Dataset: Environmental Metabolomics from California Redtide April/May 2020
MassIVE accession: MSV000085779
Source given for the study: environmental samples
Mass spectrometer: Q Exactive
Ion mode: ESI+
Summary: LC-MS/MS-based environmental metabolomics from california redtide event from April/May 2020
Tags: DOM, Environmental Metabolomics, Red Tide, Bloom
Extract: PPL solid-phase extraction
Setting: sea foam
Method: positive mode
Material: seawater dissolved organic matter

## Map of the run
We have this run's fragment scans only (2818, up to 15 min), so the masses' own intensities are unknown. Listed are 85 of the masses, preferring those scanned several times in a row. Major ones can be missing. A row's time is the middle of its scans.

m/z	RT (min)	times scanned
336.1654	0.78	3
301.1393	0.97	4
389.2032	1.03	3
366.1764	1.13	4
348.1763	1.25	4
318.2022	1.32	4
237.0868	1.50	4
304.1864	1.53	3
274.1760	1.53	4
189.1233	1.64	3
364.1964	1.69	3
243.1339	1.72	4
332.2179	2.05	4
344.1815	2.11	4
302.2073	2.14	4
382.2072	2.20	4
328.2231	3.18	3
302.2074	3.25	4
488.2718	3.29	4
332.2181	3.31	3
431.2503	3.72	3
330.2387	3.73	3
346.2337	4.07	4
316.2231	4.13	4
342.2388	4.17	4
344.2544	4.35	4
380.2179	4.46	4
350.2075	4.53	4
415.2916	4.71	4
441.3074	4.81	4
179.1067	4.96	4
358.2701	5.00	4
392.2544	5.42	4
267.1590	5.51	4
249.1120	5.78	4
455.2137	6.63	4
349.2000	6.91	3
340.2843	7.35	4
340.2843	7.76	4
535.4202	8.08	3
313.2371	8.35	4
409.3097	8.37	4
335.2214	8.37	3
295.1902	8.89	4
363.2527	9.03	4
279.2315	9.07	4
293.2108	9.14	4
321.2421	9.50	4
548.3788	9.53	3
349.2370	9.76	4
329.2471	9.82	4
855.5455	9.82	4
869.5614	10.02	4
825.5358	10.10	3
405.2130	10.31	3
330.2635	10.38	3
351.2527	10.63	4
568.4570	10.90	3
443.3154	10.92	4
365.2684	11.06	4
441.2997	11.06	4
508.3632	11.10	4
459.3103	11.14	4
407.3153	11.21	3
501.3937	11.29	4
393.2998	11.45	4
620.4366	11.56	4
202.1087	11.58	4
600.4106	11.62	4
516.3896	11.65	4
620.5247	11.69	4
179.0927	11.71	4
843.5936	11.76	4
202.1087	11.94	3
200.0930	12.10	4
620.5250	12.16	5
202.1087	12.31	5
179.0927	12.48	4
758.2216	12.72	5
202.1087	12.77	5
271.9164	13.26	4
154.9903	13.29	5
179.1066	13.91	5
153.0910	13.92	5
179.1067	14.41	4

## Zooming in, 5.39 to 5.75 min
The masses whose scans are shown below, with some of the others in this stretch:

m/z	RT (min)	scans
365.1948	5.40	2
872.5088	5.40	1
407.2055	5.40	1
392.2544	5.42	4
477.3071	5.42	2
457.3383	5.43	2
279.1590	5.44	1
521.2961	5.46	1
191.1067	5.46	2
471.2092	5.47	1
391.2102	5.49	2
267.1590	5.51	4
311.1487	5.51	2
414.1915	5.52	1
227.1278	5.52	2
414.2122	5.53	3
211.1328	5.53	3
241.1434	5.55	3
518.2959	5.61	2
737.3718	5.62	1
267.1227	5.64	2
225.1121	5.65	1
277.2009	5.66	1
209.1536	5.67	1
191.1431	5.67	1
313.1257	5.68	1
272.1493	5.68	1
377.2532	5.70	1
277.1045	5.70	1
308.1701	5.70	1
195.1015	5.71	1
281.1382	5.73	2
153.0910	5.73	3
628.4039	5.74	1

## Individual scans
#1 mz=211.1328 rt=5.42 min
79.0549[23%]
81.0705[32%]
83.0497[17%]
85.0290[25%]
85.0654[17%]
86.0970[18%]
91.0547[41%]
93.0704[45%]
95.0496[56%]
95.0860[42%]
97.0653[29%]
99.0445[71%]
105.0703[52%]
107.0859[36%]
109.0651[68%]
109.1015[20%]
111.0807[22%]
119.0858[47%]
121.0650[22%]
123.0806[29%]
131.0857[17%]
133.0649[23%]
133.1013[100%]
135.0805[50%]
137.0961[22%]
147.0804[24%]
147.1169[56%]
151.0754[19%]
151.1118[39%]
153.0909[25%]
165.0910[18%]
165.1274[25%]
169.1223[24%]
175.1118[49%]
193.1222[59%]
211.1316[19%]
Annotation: Losses from the precursor: H2O to 193.1222, 2 H2O to 175.1118, C2H4O2 to 151.1118, CH2O2 + H2O to 147.1169. Fragments with one fitting formula: 169.1223 C10H17O2+, 165.1274 C11H17O+, 151.1118 C10H15O+, 147.1169 C11H15+, 137.0961 C9H13O+, 135.0805 C9H11O+, 121.0650 C8H9O+, 119.0858 C9H11+, 111.0807 C7H11O+, 109.1015 C8H13+, 109.0651 C7H9O+, 107.0859 C8H11+, 105.0703 C8H9+, 99.0445 C5H7O2+, 97.0653 C6H9O+, 95.0860 C7H11+, 95.0496 C6H7O+, 93.0704 C7H9+, 91.0547 C7H7+, 86.0970 C5H12N+, 85.0654 C5H9O+, 85.0290 C4H5O2+, 83.0497 C5H7O+, 81.0705 C6H9+, 79.0549 C6H7+. Often a marker: 91.0547 (benzyl or tropylium), 86.0970 (leucine or isoleucine immonium); isomers are possible. No formula scored well. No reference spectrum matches.

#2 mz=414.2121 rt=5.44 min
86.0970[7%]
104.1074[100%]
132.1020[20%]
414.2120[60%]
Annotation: Level 4: C20H32NO8+.

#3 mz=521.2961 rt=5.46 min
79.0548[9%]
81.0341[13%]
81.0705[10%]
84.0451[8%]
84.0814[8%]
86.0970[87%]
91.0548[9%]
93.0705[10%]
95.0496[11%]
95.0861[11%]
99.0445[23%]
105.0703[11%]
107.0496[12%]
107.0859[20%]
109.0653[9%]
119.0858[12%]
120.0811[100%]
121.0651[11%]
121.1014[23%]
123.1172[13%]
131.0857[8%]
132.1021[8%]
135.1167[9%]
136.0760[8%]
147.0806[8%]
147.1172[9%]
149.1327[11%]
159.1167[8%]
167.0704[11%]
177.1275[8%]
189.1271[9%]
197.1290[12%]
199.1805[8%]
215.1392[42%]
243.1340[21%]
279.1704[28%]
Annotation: The ion is C26H41N4O7+.
Peak formulas, by exact mass: 279.1704 = C15H23N2O3+; 243.1340 = C11H19N2O4+; 215.1392 = C10H19N2O3+; 199.1805 = C11H23N2O+; 197.1290 = C10H17N2O2+; 189.1271 = C13H17O+; 177.1275 = C12H17O+; 167.0704 = C9H11O3+; 159.1167 = C12H15+; 149.1327 = C11H17+; 147.1172 = C11H15+; 147.0806 = C10H11O+; 136.0760 = C8H10NO+; 135.1167 = C10H15+; 132.1021 = C6H14NO2+; 123.1172 = C9H15+; 121.0651 = C8H9O+; 120.0811 = C8H10N+; 119.0858 = C9H11+; 109.0653 = C7H9O+; 107.0859 = C8H11+; 107.0496 = C7H7O+; 105.0703 = C8H9+; 99.0445 = C5H7O2+; 95.0861 = C7H11+; 95.0496 = C6H7O+; 93.0705 = C7H9+; 91.0548 = C7H7+; 86.0970 = C5H12N+; 84.0814 = C5H10N+; 84.0451 = C4H6NO+; 81.0705 = C6H9+; 81.0341 = C5H5O+; 79.0548 = C6H7+

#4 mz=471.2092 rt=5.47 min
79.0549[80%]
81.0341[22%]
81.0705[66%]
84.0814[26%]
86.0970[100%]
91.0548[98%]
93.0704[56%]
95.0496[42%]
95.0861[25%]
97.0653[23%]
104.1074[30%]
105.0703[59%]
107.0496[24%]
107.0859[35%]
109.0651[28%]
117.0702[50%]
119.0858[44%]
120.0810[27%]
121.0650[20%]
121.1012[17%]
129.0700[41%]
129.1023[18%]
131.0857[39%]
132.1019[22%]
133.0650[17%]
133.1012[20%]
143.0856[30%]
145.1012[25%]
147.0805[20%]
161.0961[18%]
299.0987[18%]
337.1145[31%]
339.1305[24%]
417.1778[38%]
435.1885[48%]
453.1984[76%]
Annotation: Losses from the precursor: H2O to 453.1984, 2 H2O to 435.1885, 3 H2O to 417.1778. Fragments with one fitting formula: 143.0856 C11H11+, 132.1019 C6H14NO2+, 129.1023 C6H13N2O+, 129.0700 C10H9+, 121.0650 C8H9O+, 120.0810 C8H10N+, 119.0858 C9H11+, 117.0702 C9H9+, 109.0651 C7H9O+, 107.0859 C8H11+, 107.0496 C7H7O+, 105.0703 C8H9+, 104.1074 C5H14NO+, 97.0653 C6H9O+, 95.0861 C7H11+, 95.0496 C6H7O+, 93.0704 C7H9+, 91.0548 C7H7+, 86.0970 C5H12N+, 84.0814 C5H10N+, 81.0341 C5H5O+. Often a marker: 120.0810 (phenylalanine immonium), 104.1074 (choline), 91.0548 (benzyl or tropylium); isomers are possible. No formula scored well. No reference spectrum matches.

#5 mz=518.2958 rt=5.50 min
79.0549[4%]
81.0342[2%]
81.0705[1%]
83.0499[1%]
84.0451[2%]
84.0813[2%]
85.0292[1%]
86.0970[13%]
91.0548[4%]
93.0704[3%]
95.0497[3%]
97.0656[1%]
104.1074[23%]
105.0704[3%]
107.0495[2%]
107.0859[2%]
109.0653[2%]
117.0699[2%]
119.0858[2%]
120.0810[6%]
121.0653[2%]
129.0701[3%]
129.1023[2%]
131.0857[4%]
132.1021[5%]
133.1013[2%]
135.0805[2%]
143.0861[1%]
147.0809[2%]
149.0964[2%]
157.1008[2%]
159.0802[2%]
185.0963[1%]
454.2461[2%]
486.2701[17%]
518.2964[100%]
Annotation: Losses from the precursor: CH4O to 486.2701. Tentative formulas, best first: C25H44NO10+ 0.83. Assuming C25H44NO10+: peaks explained: 486.2701 C24H40NO9+, 185.0963 C13H13O+, 159.0802 C11H11O+, 157.1008 C12H13+, 149.0964 C10H13O+, 147.0809 C10H11O+, 143.0861 C11H11+, 135.0805 C9H11O+, 129.0701 C10H9+, 121.0653 C8H9O+, 119.0858 C9H11+, 117.0699 C9H9+, 109.0653 C7H9O+, 107.0859 C8H11+, 107.0495 C7H7O+, 105.0704 C8H9+, 97.0656 C6H9O+, 95.0497 C6H7O+, 93.0704 C7H9+, 91.0548 C7H7+, 85.0292 C4H5O2+, 83.0499 C5H7O+, 81.0705 C6H9+, 81.0342 C5H5O+, 79.0549 C6H7+. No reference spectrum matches.

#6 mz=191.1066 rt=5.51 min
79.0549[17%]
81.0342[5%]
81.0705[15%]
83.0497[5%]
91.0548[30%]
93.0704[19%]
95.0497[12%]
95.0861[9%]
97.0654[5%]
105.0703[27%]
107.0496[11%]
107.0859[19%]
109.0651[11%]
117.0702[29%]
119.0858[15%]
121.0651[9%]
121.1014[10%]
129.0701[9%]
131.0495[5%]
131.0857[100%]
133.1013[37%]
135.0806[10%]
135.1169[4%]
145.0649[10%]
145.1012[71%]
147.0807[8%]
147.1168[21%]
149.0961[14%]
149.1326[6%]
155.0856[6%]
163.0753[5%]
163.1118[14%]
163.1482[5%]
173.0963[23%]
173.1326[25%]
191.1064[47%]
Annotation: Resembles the [M+H-H2O]+ spectrum of FA 18:4+1O (CCC=CCC1C(=O)C=CC1CCCCCCCC(=O)O, m/z 275.2006); the precursor differs by -C6H12. Ion formula C12H15O2+. The link is tentative.
Peak formulas, by exact mass: 191.1064 = precursor; 173.0963 = C12H13O+; 163.1118 = C11H15O+; 155.0856 = C12H11+; 149.0961 = C10H13O+; 147.1168 = C11H15+; 147.0807 = C10H11O+; 145.0649 = C10H9O+; 135.1169 = C10H15+; 135.0806 = C9H11O+; 129.0701 = C10H9+; 121.0651 = C8H9O+; 119.0858 = C9H11+; 117.0702 = C9H9+; 109.0651 = C7H9O+; 107.0859 = C8H11+; 107.0496 = C7H7O+; 105.0703 = C8H9+; 95.0861 = C7H11+; 95.0497 = C6H7O+; 93.0704 = C7H9+; 91.0548 = C7H7+; 81.0705 = C6H9+; 79.0549 = C6H7+

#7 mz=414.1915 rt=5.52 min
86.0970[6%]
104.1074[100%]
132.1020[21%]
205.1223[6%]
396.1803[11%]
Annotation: The ion is best explained as C23H28NO6+.
Peak formulas, by exact mass: 396.1803 = C23H26NO5+; 205.1223 = C13H17O2+; 132.1020 = C6H14NO2+; 104.1074 = C5H14NO+; 86.0970 = C5H12N+

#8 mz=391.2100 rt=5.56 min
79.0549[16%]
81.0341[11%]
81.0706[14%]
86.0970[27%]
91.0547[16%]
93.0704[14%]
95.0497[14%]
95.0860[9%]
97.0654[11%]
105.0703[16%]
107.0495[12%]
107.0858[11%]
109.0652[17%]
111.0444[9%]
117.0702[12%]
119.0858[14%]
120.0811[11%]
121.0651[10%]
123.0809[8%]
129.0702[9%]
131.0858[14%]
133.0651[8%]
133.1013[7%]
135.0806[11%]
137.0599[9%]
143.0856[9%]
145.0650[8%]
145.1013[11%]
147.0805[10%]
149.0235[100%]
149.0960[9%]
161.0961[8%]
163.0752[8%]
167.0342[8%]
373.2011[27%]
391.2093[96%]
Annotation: Losses from the precursor: H2O to 373.2011. Fragments with one fitting formula: 149.0960 C10H13O+, 143.0856 C11H11+, 137.0599 C8H9O2+, 135.0806 C9H11O+, 129.0702 C10H9+, 121.0651 C8H9O+, 120.0811 C8H10N+, 119.0858 C9H11+, 117.0702 C9H9+, 111.0444 C6H7O2+, 109.0652 C7H9O+, 107.0858 C8H11+, 107.0495 C7H7O+, 105.0703 C8H9+, 97.0654 C6H9O+, 95.0860 C7H11+, 95.0497 C6H7O+, 93.0704 C7H9+, 91.0547 C7H7+, 86.0970 C5H12N+, 81.0341 C5H5O+. Often a marker: 91.0547 (benzyl or tropylium), 86.0970 (leucine or isoleucine immonium); isomers are possible. No formula scored well. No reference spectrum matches.

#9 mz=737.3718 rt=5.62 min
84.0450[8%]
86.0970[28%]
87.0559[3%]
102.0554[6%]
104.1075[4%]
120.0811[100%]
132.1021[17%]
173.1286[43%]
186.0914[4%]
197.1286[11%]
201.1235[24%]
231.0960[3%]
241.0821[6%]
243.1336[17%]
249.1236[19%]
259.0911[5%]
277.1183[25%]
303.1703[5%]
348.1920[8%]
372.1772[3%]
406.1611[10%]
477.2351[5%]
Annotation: C34H53N6O12+; most likely C34H52N6O12 as [M+H]+. No structure assigned.
Peak formulas, by exact mass: 406.1611 = C19H24N3O7+; 348.1920 = C18H26N3O4+; 303.1703 = C17H23N2O3+; 277.1183 = C14H17N2O4+; 249.1236 = C13H17N2O3+; 243.1336 = C11H19N2O4+; 241.0821 = C10H13N2O5+; 201.1235 = C9H17N2O3+; 197.1286 = C10H17N2O2+; 186.0914 = C12H12NO+; 173.1286 = C8H17N2O2+; 132.1021 = C6H14NO2+; 120.0811 = C8H10N+; 102.0554 = C4H8NO2+; 86.0970 = C5H12N+; 84.0450 = C4H6NO+

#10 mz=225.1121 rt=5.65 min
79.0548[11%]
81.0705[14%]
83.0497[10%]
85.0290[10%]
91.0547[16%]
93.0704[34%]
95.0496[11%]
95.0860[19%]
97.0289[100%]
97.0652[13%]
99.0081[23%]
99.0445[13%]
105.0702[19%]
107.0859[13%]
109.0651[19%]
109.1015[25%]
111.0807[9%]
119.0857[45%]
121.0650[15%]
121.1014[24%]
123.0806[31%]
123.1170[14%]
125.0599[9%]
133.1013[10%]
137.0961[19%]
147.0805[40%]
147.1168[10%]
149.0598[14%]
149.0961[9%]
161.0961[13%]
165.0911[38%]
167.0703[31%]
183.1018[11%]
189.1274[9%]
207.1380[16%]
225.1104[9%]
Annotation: The ion is C12H17O4+.
Peak formulas, by exact mass: 225.1104 = precursor; 183.1018 = C10H15O3+; 167.0703 = C9H11O3+; 165.0911 = C10H13O2+; 161.0961 = C11H13O+; 149.0961 = C10H13O+; 149.0598 = C9H9O2+; 147.1168 = C11H15+; 147.0805 = C10H11O+; 137.0961 = C9H13O+; 125.0599 = C7H9O2+; 123.1170 = C9H15+; 121.0650 = C8H9O+; 119.0857 = C9H11+; 111.0807 = C7H11O+; 109.1015 = C8H13+; 109.0651 = C7H9O+; 107.0859 = C8H11+; 105.0702 = C8H9+; 99.0445 = C5H7O2+; 99.0081 = C4H3O3+; 97.0652 = C6H9O+; 97.0289 = C5H5O2+; 95.0860 = C7H11+; 95.0496 = C6H7O+; 93.0704 = C7H9+; 91.0547 = C7H7+; 85.0290 = C4H5O2+; 83.0497 = C5H7O+; 81.0705 = C6H9+; 79.0548 = C6H7+

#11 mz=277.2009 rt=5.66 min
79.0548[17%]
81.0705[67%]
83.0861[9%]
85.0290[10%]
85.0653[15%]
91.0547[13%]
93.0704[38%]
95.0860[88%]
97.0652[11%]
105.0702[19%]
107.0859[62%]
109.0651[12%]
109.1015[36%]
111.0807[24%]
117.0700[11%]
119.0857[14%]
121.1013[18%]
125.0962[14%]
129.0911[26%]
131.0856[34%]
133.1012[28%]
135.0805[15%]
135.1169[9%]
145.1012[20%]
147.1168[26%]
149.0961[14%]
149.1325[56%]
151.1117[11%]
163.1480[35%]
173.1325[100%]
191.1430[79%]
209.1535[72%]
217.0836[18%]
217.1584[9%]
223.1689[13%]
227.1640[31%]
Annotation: C14H29O5+; most likely C14H28O5 as [M+H]+. No structure assigned.
Peak formulas, by exact mass: 227.1640 = C13H23O3+; 223.1689 = C14H23O2+; 209.1535 = C13H21O2+; 191.1430 = C13H19O+; 173.1325 = C13H17+; 163.1480 = C12H19+; 151.1117 = C10H15O+; 149.1325 = C11H17+; 149.0961 = C10H13O+; 147.1168 = C11H15+; 135.1169 = C10H15+; 135.0805 = C9H11O+; 129.0911 = C7H13O2+; 125.0962 = C8H13O+; 119.0857 = C9H11+; 117.0700 = C9H9+; 111.0807 = C7H11O+; 109.1015 = C8H13+; 109.0651 = C7H9O+; 107.0859 = C8H11+; 105.0702 = C8H9+; 97.0652 = C6H9O+; 95.0860 = C7H11+; 93.0704 = C7H9+; 91.0547 = C7H7+; 85.0653 = C5H9O+; 85.0290 = C4H5O2+; 83.0861 = C6H11+; 81.0705 = C6H9+; 79.0548 = C6H7+

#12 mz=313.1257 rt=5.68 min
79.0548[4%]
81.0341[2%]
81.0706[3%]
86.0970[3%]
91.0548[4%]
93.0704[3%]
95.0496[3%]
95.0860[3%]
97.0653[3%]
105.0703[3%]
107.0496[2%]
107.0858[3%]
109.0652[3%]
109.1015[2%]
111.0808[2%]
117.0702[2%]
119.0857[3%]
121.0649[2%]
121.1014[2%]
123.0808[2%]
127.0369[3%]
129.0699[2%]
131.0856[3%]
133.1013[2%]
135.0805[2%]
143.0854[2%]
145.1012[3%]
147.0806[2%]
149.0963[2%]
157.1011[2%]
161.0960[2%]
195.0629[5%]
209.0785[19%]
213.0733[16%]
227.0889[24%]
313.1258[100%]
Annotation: Fragments with one fitting formula: 157.1011 C12H13+, 149.0963 C10H13O+, 143.0854 C11H11+, 135.0805 C9H11O+, 129.0699 C10H9+, 121.0649 C8H9O+, 119.0857 C9H11+, 117.0702 C9H9+, 111.0808 C7H11O+, 109.1015 C8H13+, 109.0652 C7H9O+, 107.0858 C8H11+, 107.0496 C7H7O+, 105.0703 C8H9+, 97.0653 C6H9O+, 95.0860 C7H11+, 95.0496 C6H7O+, 93.0704 C7H9+, 91.0548 C7H7+, 86.0970 C5H12N+, 79.0548 C6H7+. Often a marker: 91.0548 (benzyl or tropylium); isomers are possible. No formula scored well. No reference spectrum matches.

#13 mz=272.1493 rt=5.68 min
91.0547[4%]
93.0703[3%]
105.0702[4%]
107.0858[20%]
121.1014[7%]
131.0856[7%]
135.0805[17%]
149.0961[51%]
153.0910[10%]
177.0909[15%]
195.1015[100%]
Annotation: The ion is C13H22NO5+.
Peak formulas, by exact mass: 195.1015 = C11H15O3+; 177.0909 = C11H13O2+; 153.0910 = C9H13O2+; 149.0961 = C10H13O+; 135.0805 = C9H11O+; 107.0858 = C8H11+

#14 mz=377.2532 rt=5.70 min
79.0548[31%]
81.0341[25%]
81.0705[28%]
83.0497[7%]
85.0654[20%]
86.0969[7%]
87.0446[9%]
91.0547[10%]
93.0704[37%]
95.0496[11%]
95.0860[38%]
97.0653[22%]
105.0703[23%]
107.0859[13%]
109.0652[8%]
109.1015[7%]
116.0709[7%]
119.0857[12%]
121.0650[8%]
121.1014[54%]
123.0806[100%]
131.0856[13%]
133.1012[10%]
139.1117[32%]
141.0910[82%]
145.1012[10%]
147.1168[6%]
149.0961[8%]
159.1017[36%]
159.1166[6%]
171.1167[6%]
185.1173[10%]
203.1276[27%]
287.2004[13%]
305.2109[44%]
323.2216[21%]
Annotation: C19H37O7+; most likely C19H36O7 as [M+H]+. No structure assigned.
Peak formulas, by exact mass: 323.2216 = C19H31O4+; 305.2109 = C19H29O3+; 287.2004 = C19H27O2+; 203.1276 = C10H19O4+; 185.1173 = C10H17O3+; 171.1167 = C13H15+; 159.1166 = C12H15+; 159.1017 = C8H15O3+; 149.0961 = C10H13O+; 147.1168 = C11H15+; 141.0910 = C8H13O2+; 139.1117 = C9H15O+; 121.0650 = C8H9O+; 119.0857 = C9H11+; 109.1015 = C8H13+; 109.0652 = C7H9O+; 107.0859 = C8H11+; 105.0703 = C8H9+; 97.0653 = C6H9O+; 95.0860 = C7H11+; 95.0496 = C6H7O+; 93.0704 = C7H9+; 91.0547 = C7H7+; 87.0446 = C4H7O2+; 85.0654 = C5H9O+; 83.0497 = C5H7O+; 81.0705 = C6H9+; 81.0341 = C5H5O+; 79.0548 = C6H7+

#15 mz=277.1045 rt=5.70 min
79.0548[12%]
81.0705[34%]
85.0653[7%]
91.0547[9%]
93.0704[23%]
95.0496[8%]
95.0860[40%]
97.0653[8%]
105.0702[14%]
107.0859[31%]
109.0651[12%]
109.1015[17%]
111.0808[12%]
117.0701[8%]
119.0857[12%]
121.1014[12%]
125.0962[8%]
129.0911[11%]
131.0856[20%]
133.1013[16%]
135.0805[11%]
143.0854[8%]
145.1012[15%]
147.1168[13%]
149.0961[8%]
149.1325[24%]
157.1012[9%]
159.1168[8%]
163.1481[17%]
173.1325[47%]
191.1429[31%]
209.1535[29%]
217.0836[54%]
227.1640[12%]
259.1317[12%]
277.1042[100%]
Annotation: C13H18NaO5+; most likely C13H18O5 as [M+Na]+. No structure assigned.
Peak formulas, by exact mass: 277.1042 = precursor; 217.0836 = C11H14NaO3+; 159.1168 = C12H15+; 157.1012 = C12H13+; 149.1325 = C11H17+; 149.0961 = C10H13O+; 147.1168 = C11H15+; 143.0854 = C11H11+; 135.0805 = C9H11O+; 129.0911 = C7H13O2+; 125.0962 = C8H13O+; 119.0857 = C9H11+; 117.0701 = C9H9+; 111.0808 = C7H11O+; 109.1015 = C8H13+; 109.0651 = C7H9O+; 107.0859 = C8H11+; 105.0702 = C8H9+; 97.0653 = C6H9O+; 95.0860 = C7H11+; 95.0496 = C6H7O+; 93.0704 = C7H9+; 91.0547 = C7H7+; 85.0653 = C5H9O+; 81.0705 = C6H9+; 79.0548 = C6H7+

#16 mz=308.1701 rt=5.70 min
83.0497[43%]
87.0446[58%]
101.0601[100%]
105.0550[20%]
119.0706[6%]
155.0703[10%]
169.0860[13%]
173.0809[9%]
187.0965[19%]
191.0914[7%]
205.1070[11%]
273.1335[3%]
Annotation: C13H26NO7+; most likely C13H22O7 as [M+NH4]+. No structure assigned.
Peak formulas, by exact mass: 205.1070 = C9H17O5+; 191.0914 = C8H15O5+; 187.0965 = C9H15O4+; 173.0809 = C8H13O4+; 169.0860 = C9H13O3+; 155.0703 = C8H11O3+; 119.0706 = C5H11O3+; 105.0550 = C4H9O3+; 101.0601 = C5H9O2+; 87.0446 = C4H7O2+; 83.0497 = C5H7O+
Chance of each structure for C13H22O7 [M+NH4]+: 0.13 COC(=O)CC(C)OC(=O)CC(C)OC(=O)CC(C)O; 0.04 3-[3-(4-hydroxybutanoyloxy)pentanoyloxy]butanoic acid, CCC(CC(=O)OC(C)CC(=O)O)OC(=O)CCCO; 0.83 other

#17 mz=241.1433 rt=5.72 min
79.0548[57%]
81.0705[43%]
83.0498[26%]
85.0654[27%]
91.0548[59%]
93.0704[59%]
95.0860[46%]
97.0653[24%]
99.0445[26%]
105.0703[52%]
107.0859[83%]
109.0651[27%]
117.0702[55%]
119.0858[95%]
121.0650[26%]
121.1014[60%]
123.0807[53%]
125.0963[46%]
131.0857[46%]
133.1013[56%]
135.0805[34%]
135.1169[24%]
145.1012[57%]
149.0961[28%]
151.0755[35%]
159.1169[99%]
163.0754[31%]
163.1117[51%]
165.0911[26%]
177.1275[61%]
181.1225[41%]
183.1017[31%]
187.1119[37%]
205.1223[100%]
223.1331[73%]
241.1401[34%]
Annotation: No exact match. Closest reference: Dihydroartemisinin, CC1CCC2C(C)C(O)OC3OC4(C)CCC1C32OO4 ([M+H-H2O]+ 267.1591), shifted by -26.0157 (-C2H2). Ion formula C13H21O4+. Treat the relationship as a lead only.
Peak formulas, by exact mass: 223.1331 = C13H19O3+; 205.1223 = C13H17O2+; 187.1119 = C13H15O+; 181.1225 = C11H17O2+; 177.1275 = C12H17O+; 165.0911 = C10H13O2+; 163.1117 = C11H15O+; 159.1169 = C12H15+; 151.0755 = C9H11O2+; 149.0961 = C10H13O+; 135.1169 = C10H15+; 135.0805 = C9H11O+; 125.0963 = C8H13O+; 121.0650 = C8H9O+; 119.0858 = C9H11+; 117.0702 = C9H9+; 109.0651 = C7H9O+; 107.0859 = C8H11+; 105.0703 = C8H9+; 97.0653 = C6H9O+; 95.0860 = C7H11+; 93.0704 = C7H9+; 91.0548 = C7H7+; 85.0654 = C5H9O+; 83.0498 = C5H7O+; 81.0705 = C6H9+; 79.0548 = C6H7+

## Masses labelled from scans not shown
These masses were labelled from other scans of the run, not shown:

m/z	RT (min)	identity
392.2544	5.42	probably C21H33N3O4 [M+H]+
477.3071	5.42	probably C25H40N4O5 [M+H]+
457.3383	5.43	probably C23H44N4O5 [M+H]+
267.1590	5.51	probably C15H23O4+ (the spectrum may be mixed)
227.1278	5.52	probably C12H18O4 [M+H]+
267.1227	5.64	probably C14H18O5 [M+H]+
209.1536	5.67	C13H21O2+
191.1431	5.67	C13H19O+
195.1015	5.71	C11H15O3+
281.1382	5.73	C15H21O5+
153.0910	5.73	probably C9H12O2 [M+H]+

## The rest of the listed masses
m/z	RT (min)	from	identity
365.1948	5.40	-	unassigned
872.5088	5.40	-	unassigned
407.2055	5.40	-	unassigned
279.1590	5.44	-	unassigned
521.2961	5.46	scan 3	C26H41N4O7+
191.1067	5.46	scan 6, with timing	probably [M+H-2H2O]+ of the molecule that gives 227.1278 (C12H18O4)
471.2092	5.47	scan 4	unassigned
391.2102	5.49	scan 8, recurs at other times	unassigned (perhaps background, or a peak's tail)
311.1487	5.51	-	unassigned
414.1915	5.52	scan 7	C23H28NO6+
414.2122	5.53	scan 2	C20H32NO8+
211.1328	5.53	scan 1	unassigned
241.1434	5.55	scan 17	C13H21O4+
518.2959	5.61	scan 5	unassigned
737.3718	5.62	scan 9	probably C34H52N6O12 [M+H]+
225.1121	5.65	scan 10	C12H17O4+
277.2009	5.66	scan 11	probably C14H28O5 [M+H]+
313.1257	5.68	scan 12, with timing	probably [M+Na]+ of the molecule that gives 308.1701 (C13H22O7)
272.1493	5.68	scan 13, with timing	probably [M+NH4]+ of the molecule that gives 277.1045 (C13H18O5)
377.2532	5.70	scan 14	probably C19H36O7 [M+H]+
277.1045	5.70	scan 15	probably C13H18O5 [M+Na]+
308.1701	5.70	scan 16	probably C13H22O7 [M+NH4]+
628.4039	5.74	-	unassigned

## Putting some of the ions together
- At 5.52 min, 2 masses probably come from one molecule, C12H18O4: 227.1278 [M+H]+ and 191.1067 [M+H-2H2O]+.
- At 5.70 min, 2 masses probably come from one molecule, C13H18O5: 277.1045 [M+Na]+ and 272.1493 [M+NH4]+.
- At 5.70 min, 2 masses probably come from one molecule, C13H22O7: 308.1701 [M+NH4]+ and 313.1257 [M+Na]+.